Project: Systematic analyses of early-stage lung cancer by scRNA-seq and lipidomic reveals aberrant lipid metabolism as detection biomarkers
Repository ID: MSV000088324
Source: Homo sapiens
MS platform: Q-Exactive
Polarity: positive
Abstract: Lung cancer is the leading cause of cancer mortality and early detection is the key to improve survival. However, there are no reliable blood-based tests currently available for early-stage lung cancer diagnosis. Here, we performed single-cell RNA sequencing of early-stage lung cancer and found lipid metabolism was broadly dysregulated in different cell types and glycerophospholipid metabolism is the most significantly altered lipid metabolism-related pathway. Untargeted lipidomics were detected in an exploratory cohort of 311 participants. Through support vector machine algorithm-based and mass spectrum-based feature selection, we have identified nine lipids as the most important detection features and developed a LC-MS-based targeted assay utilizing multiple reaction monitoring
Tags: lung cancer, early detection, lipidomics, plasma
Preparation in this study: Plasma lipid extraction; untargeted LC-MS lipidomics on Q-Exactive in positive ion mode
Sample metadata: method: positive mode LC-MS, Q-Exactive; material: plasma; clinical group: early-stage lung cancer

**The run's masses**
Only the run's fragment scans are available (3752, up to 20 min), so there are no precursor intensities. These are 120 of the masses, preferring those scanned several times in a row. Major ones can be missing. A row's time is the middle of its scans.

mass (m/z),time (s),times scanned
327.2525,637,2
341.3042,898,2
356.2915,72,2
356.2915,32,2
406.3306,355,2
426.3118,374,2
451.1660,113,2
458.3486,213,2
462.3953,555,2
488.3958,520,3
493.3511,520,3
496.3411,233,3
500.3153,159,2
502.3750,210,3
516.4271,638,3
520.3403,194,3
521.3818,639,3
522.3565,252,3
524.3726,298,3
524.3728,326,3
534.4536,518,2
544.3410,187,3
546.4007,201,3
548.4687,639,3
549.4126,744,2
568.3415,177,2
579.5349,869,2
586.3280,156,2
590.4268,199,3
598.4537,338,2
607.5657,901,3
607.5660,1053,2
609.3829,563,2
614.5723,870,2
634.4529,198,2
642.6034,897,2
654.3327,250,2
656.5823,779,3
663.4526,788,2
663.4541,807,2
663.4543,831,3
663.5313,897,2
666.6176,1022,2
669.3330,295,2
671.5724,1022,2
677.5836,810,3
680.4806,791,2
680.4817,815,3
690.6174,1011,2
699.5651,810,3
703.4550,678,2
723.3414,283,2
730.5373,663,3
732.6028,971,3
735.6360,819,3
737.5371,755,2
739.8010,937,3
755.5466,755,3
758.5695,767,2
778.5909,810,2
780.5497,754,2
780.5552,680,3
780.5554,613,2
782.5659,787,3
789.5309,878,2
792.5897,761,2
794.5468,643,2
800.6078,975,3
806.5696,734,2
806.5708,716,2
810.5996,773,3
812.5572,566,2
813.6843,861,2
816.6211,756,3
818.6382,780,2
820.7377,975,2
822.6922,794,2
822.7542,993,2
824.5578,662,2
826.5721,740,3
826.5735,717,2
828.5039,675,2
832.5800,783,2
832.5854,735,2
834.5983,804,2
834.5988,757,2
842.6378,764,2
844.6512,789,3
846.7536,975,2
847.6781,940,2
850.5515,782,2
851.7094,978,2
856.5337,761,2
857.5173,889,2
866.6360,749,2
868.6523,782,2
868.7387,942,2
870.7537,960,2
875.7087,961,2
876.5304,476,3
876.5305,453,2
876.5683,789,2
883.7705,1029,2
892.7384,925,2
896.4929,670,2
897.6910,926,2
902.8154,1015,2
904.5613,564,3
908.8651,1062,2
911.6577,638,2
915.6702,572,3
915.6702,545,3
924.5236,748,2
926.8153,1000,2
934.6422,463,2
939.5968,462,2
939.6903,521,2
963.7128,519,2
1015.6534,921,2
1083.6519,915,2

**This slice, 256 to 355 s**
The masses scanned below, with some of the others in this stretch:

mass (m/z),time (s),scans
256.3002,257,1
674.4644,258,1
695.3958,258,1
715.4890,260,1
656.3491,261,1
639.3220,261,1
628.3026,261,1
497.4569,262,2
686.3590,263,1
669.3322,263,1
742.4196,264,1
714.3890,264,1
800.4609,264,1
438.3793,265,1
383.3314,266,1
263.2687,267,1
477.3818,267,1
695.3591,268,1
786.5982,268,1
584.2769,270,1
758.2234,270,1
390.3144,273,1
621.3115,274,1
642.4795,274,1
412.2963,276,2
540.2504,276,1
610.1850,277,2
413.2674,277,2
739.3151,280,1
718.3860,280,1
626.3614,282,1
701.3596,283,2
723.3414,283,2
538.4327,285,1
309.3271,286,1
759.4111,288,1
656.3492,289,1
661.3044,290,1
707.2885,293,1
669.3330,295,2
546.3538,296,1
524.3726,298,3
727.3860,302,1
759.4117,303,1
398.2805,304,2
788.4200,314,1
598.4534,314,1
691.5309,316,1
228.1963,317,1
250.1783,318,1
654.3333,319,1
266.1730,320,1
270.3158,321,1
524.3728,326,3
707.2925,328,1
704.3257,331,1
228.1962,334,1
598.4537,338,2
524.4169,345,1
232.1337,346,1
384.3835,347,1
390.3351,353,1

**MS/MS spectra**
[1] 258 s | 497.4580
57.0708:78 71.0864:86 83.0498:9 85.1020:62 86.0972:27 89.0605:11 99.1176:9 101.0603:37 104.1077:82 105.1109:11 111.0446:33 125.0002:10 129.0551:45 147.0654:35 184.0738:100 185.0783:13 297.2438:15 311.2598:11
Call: By mass alone: 104.1077 C5H14NO+, 86.0972 C5H12N+, 85.1020 C6H13+, 71.0864 C5H11+, 57.0708 C4H9+. Possible markers: 104.1077 (choline). No formula scored well. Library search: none.

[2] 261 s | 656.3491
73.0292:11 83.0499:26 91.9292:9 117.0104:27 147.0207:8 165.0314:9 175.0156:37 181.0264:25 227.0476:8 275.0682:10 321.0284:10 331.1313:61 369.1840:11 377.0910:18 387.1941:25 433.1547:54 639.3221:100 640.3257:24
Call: Precursor loses NH3 to 639.3221. By mass alone: 73.0292 C3H5O2+. Candidate ion formulas, none certain: C36H48F2N3O6+, score 0.09. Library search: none.

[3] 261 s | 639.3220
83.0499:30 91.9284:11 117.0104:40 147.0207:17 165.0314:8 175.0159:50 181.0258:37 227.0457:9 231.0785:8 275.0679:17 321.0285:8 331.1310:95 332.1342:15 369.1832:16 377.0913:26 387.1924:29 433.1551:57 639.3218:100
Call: Candidate ion formulas, none certain: C33H53O8P2+, score 0.09. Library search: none.

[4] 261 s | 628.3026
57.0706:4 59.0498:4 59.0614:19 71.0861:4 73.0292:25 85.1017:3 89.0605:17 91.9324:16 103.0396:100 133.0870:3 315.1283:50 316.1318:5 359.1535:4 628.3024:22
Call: By mass alone: 103.0396 C4H7O3+, 89.0605 C4H9O2+, 73.0292 C3H5O2+, 59.0614 C2H7N2+. Possible markers: 89.0605 (polyethylene glycol unit). No formula scored well. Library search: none.

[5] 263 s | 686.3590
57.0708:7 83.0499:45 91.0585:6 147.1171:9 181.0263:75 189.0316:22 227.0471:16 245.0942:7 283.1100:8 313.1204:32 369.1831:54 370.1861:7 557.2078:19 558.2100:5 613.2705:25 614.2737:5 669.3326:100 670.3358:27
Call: Precursor loses NH3 to 669.3326. Assigned product ions: 669.3326 C34H55O9P2+, 181.0263 C5H10O5P+, 83.0499 C5H7O+. Ion C34H58NO9P2+, likely [M+NH4]+ of C34H54O9P2; structure open. Confidence 0.79.

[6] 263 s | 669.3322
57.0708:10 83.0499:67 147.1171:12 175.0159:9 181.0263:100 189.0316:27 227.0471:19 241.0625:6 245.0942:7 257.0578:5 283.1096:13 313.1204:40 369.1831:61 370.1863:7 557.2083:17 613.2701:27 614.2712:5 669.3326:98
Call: Appears at about the same time as scan 5, and the two masses fit one molecule, C34H54O9P2, as [M+NH4]+ there and [M+H]+ here. The ion is then C34H55O9P2+.
Candidates for C34H54O9P2 [M+H]+, with the chance of each: COP(=O)(OCC1(CO)COP(=O)(Oc2ccc(C(C)(C)C)cc2C(C)(C)C)OC1)Oc1ccc(C(C)(C)C)cc1C(C)(C)C (in silico), p=0.19 | none of these, p=0.81

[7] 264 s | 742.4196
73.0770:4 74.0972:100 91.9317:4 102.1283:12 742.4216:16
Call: By mass alone: 102.1283 C6H16N+, 74.0972 C4H12N+. No formula scored well. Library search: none.

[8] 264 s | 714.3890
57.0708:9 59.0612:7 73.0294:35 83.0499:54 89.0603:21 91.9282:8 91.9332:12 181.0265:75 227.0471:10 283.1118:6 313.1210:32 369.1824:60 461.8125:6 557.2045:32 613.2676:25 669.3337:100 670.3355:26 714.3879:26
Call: Precursor loses C2H7N to 669.3337. By mass alone: 89.0603 C4H9O2+, 73.0294 C3H5O2+, 59.0612 C2H7N2+, 57.0708 C4H9+. Possible markers: 89.0603 (polyethylene glycol unit). No formula scored well. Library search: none.

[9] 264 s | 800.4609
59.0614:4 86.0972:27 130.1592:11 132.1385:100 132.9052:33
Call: By mass alone: 132.1385 C7H18NO+, 130.1592 C8H20N+, 86.0972 C5H12N+. Possible markers: 86.0972 (leucine or isoleucine immonium). No formula scored well. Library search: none.

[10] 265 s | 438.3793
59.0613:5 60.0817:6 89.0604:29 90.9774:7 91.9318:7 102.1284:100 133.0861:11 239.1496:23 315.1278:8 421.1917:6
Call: Ion formula probably C23H52NO6+. Confidence 0.76. Likely class: Organooxygen compounds.

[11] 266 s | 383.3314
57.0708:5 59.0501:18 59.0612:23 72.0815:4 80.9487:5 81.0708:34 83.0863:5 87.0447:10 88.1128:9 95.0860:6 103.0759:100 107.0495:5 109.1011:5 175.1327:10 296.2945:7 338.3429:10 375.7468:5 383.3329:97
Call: Ion formula probably C27H43O+. This spectrum alone may not be enough to confirm it.

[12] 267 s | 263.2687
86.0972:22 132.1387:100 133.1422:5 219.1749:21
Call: Ion formula probably C14H35N2O2+. Confidence 0.78.

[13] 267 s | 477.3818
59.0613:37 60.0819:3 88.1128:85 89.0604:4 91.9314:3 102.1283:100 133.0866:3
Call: By mass alone: 102.1283 C6H16N+, 88.1128 C5H14N+, 59.0613 C2H7N2+. No formula scored well. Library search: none.

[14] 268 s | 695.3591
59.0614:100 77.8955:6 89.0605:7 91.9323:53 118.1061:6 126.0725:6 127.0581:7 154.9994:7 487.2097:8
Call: Ion formula probably C35H57N2O8P2+. Another ion of the same compound would help confirm this. Confidence 0.63.

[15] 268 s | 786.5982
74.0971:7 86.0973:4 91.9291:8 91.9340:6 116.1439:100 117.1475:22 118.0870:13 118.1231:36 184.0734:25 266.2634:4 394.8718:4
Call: Composition C44H85NO8P+; not identified further. Confidence 0.94. Likely class: Glycerophospholipids. This scan alone may not settle the call.

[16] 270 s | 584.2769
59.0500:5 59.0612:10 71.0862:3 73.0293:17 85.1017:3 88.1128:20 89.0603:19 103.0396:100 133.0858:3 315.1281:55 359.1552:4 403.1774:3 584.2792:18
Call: Fragments: 359.1552 C19H29Cl2O2+, 315.1281 C17H25Cl2O+, 103.0396 C4H7O3+, 73.0293 C3H5O2+, 59.0500 C3H7O+. Ion formula probably C27H48Cl2NO8+. Confidence 0.65.
Candidates for C27H44Cl2O8 [M+NH4]+, with the chance of each: CCCCCCCCCc1cc(Cl)c(OCCOCCOCCOCCOCCOCC(=O)O)c(Cl)c1 (in silico), p=0.08 | CCCCCCCCCc1ccc(OCCOCCOCCOCCOCCOCC(=O)O)c(Cl)c1Cl (in silico), p=0.03 | none of these, p=0.89

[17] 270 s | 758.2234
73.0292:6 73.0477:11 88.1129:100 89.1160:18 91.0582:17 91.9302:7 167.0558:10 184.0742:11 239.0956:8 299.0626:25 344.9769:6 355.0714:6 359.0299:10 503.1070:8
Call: Reads as siloxane background ion. This scan alone may not settle the call. Confidence 0.93.

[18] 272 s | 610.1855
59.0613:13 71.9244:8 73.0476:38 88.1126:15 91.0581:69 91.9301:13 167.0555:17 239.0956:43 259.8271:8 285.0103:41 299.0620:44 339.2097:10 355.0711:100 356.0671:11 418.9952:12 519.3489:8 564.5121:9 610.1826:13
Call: Reads as siloxane background ion. Confidence 0.95.

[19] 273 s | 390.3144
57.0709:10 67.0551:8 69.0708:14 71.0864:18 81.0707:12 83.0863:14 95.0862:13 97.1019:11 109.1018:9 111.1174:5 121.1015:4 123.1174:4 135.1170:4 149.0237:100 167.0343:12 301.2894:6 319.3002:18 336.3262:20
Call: By mass alone: 95.0862 C7H11+, 83.0863 C6H11+, 81.0707 C6H9+, 71.0864 C5H11+, 69.0708 C5H9+. No formula scored well. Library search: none.

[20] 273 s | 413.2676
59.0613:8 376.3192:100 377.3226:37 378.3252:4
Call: Composition C24H38NaO4+; not identified further. This scan alone may not settle the call. Some main peaks are unassigned, so the spectrum may be mixed.

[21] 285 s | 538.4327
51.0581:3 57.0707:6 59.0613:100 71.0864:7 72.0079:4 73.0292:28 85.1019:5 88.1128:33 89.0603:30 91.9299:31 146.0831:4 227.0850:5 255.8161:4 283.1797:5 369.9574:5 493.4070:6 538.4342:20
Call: Ion formula probably C28H60NO8+. Another ion of the same compound would help confirm this. Some main peaks are unassigned, so the spectrum may be mixed.

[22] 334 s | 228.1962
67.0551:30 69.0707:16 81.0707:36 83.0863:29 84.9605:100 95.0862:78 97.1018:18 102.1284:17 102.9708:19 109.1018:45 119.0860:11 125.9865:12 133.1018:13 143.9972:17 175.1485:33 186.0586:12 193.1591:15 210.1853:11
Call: Precursor loses H2O to 210.1853, H2O + NH3 to 193.1591. Peaks explained: 175.1485 C13H19+, 109.1018 C8H13+, 95.0862 C7H11+, 83.0863 C6H11+, 81.0707 C6H9+, 67.0551 C5H7+. Composition C13H26NO2+; not identified further. Confidence 0.92.

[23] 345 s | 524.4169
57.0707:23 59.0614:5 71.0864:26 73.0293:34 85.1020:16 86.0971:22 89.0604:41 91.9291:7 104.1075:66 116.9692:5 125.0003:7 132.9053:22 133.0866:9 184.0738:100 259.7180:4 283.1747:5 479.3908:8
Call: By mass alone: 104.1075 C5H14NO+, 89.0604 C4H9O2+, 73.0293 C3H5O2+, 71.0864 C5H11+, 57.0707 C4H9+. Possible markers: 104.1075 (choline), 89.0604 (polyethylene glycol unit). No formula scored well. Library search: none.

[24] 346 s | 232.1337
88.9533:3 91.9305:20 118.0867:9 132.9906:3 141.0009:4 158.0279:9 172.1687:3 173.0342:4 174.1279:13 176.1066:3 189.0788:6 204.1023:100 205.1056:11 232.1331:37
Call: Assigned ions: 204.1023 C12H14NO2+, 174.1279 C12H16N+, 118.0867 C5H12NO2+. Composition C14H18NO2+; not identified further. Confidence 0.99.

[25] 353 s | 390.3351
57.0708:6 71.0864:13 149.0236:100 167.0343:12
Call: By mass alone: 71.0864 C5H11+, 57.0708 C4H9+. No formula scored well. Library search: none.

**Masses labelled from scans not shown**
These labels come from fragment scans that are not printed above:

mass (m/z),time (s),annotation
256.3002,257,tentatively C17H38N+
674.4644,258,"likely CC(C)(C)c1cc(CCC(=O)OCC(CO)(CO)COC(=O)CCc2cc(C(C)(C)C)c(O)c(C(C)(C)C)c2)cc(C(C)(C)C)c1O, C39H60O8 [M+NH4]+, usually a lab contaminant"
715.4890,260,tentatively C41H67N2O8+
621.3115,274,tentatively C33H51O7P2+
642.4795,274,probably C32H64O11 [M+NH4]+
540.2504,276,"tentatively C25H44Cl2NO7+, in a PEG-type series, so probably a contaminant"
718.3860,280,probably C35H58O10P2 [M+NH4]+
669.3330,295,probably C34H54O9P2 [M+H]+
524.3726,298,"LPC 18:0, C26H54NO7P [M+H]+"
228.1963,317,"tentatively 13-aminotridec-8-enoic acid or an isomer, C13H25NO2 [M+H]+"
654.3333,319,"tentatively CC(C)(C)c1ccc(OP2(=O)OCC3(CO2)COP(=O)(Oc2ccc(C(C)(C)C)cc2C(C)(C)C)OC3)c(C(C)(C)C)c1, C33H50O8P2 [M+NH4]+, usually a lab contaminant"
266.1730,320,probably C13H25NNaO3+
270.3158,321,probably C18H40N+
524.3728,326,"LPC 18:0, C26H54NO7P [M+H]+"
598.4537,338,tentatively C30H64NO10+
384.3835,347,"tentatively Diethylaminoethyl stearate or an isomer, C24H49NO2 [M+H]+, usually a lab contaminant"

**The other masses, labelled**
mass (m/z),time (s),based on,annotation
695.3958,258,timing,"probably [M+K]+ of the molecule that gives 674.4644 (C39H60O8), usually a lab contaminant"
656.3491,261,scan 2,unknown
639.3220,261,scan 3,unknown
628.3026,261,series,"probably an ethoxylated polymer, one of a series 44.026 Da apart in neutral mass"
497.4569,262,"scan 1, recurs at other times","unknown (perhaps background, or a peak's tail)"
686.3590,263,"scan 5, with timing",probably [M+NH4]+ of the molecule that gives 669.3322 (C34H54O9P2)
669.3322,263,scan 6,probably C34H54O9P2 [M+H]+
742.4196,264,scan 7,unknown
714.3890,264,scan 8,unknown
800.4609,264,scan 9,unknown
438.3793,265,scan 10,tentatively C23H52NO6+
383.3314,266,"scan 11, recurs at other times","tentatively C27H43O+ (perhaps background, or a peak's tail)"
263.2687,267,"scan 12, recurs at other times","tentatively C14H35N2O2+ (perhaps background, or a peak's tail)"
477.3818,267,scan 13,unknown
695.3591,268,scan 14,tentatively C35H57N2O8P2+
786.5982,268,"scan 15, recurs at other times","probably C44H85NO8P+ (perhaps background, or a peak's tail)"
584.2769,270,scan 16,"tentatively C27H48Cl2NO8+, in a PEG-type series, so probably a contaminant"
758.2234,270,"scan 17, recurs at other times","probably a siloxane background ion (perhaps background, or a peak's tail)"
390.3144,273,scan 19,unknown
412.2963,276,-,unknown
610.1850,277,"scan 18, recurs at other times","probably a siloxane background ion (perhaps background, or a peak's tail)"
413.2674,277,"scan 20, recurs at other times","probably C24H38NaO4+ (the spectrum may be mixed) (perhaps background, or a peak's tail)"
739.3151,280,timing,probably [M+K]+ of the molecule that gives 718.3860 (C35H58O10P2)
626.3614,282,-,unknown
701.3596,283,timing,probably [M+H]+ of the molecule that gives 718.3860 (C35H58O10P2)
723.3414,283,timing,probably [M+Na]+ of the molecule that gives 718.3860 (C35H58O10P2)
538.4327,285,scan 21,tentatively C28H60NO8+ (the spectrum may be mixed)
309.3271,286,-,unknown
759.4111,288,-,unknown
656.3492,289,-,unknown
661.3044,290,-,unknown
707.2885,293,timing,probably [M+K]+ of the molecule that gives 669.3330 (C34H54O9P2)
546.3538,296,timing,probably [M+Na]+ of the molecule that gives 524.3726 (LPC 18:0)
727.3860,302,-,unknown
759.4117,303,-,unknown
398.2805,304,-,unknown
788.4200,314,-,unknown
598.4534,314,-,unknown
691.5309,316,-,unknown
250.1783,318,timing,probably [M+Na]+ of the molecule that gives 228.1963 (tentatively 13-aminotridec-8-enoic acid or an isomer)
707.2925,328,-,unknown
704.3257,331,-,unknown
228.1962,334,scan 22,C13H26NO2+
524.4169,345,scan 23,unknown
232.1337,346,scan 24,C14H18NO2+
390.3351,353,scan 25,unknown

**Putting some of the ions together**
- At 258 s, 2 masses probably come from one molecule, likely CC(C)(C)c1cc(CCC(=O)OCC(CO)(CO)COC(=O)CCc2cc(C(C)(C)C)c(O)c(C(C)(C)C)c2)cc(C(C)(C)C)c1O (C39H60O8), usually a lab contaminant: 674.4644 [M+NH4]+ and 695.3958 [M+K]+.
- At 263 s, 2 masses probably come from one molecule, C34H54O9P2: 669.3322 [M+H]+ and 686.3590 [M+NH4]+.
- At 280 s, 4 masses probably come from one molecule, C35H58O10P2: 718.3860 [M+NH4]+, 701.3596 [M+H]+, 723.3414 [M+Na]+ and 739.3151 [M+K]+.
- At 295 s, 2 masses probably come from one molecule, C34H54O9P2: 669.3330 [M+H]+ and 707.2885 [M+K]+.
- At 298 s, 2 masses probably come from one molecule, LPC 18:0 (C26H54NO7P): 524.3726 [M+H]+ and 546.3538 [M+Na]+.
- At 317 s, 2 masses probably come from one molecule, tentatively 13-aminotridec-8-enoic acid or an isomer (C13H25NO2): 228.1963 [M+H]+ and 250.1783 [M+Na]+.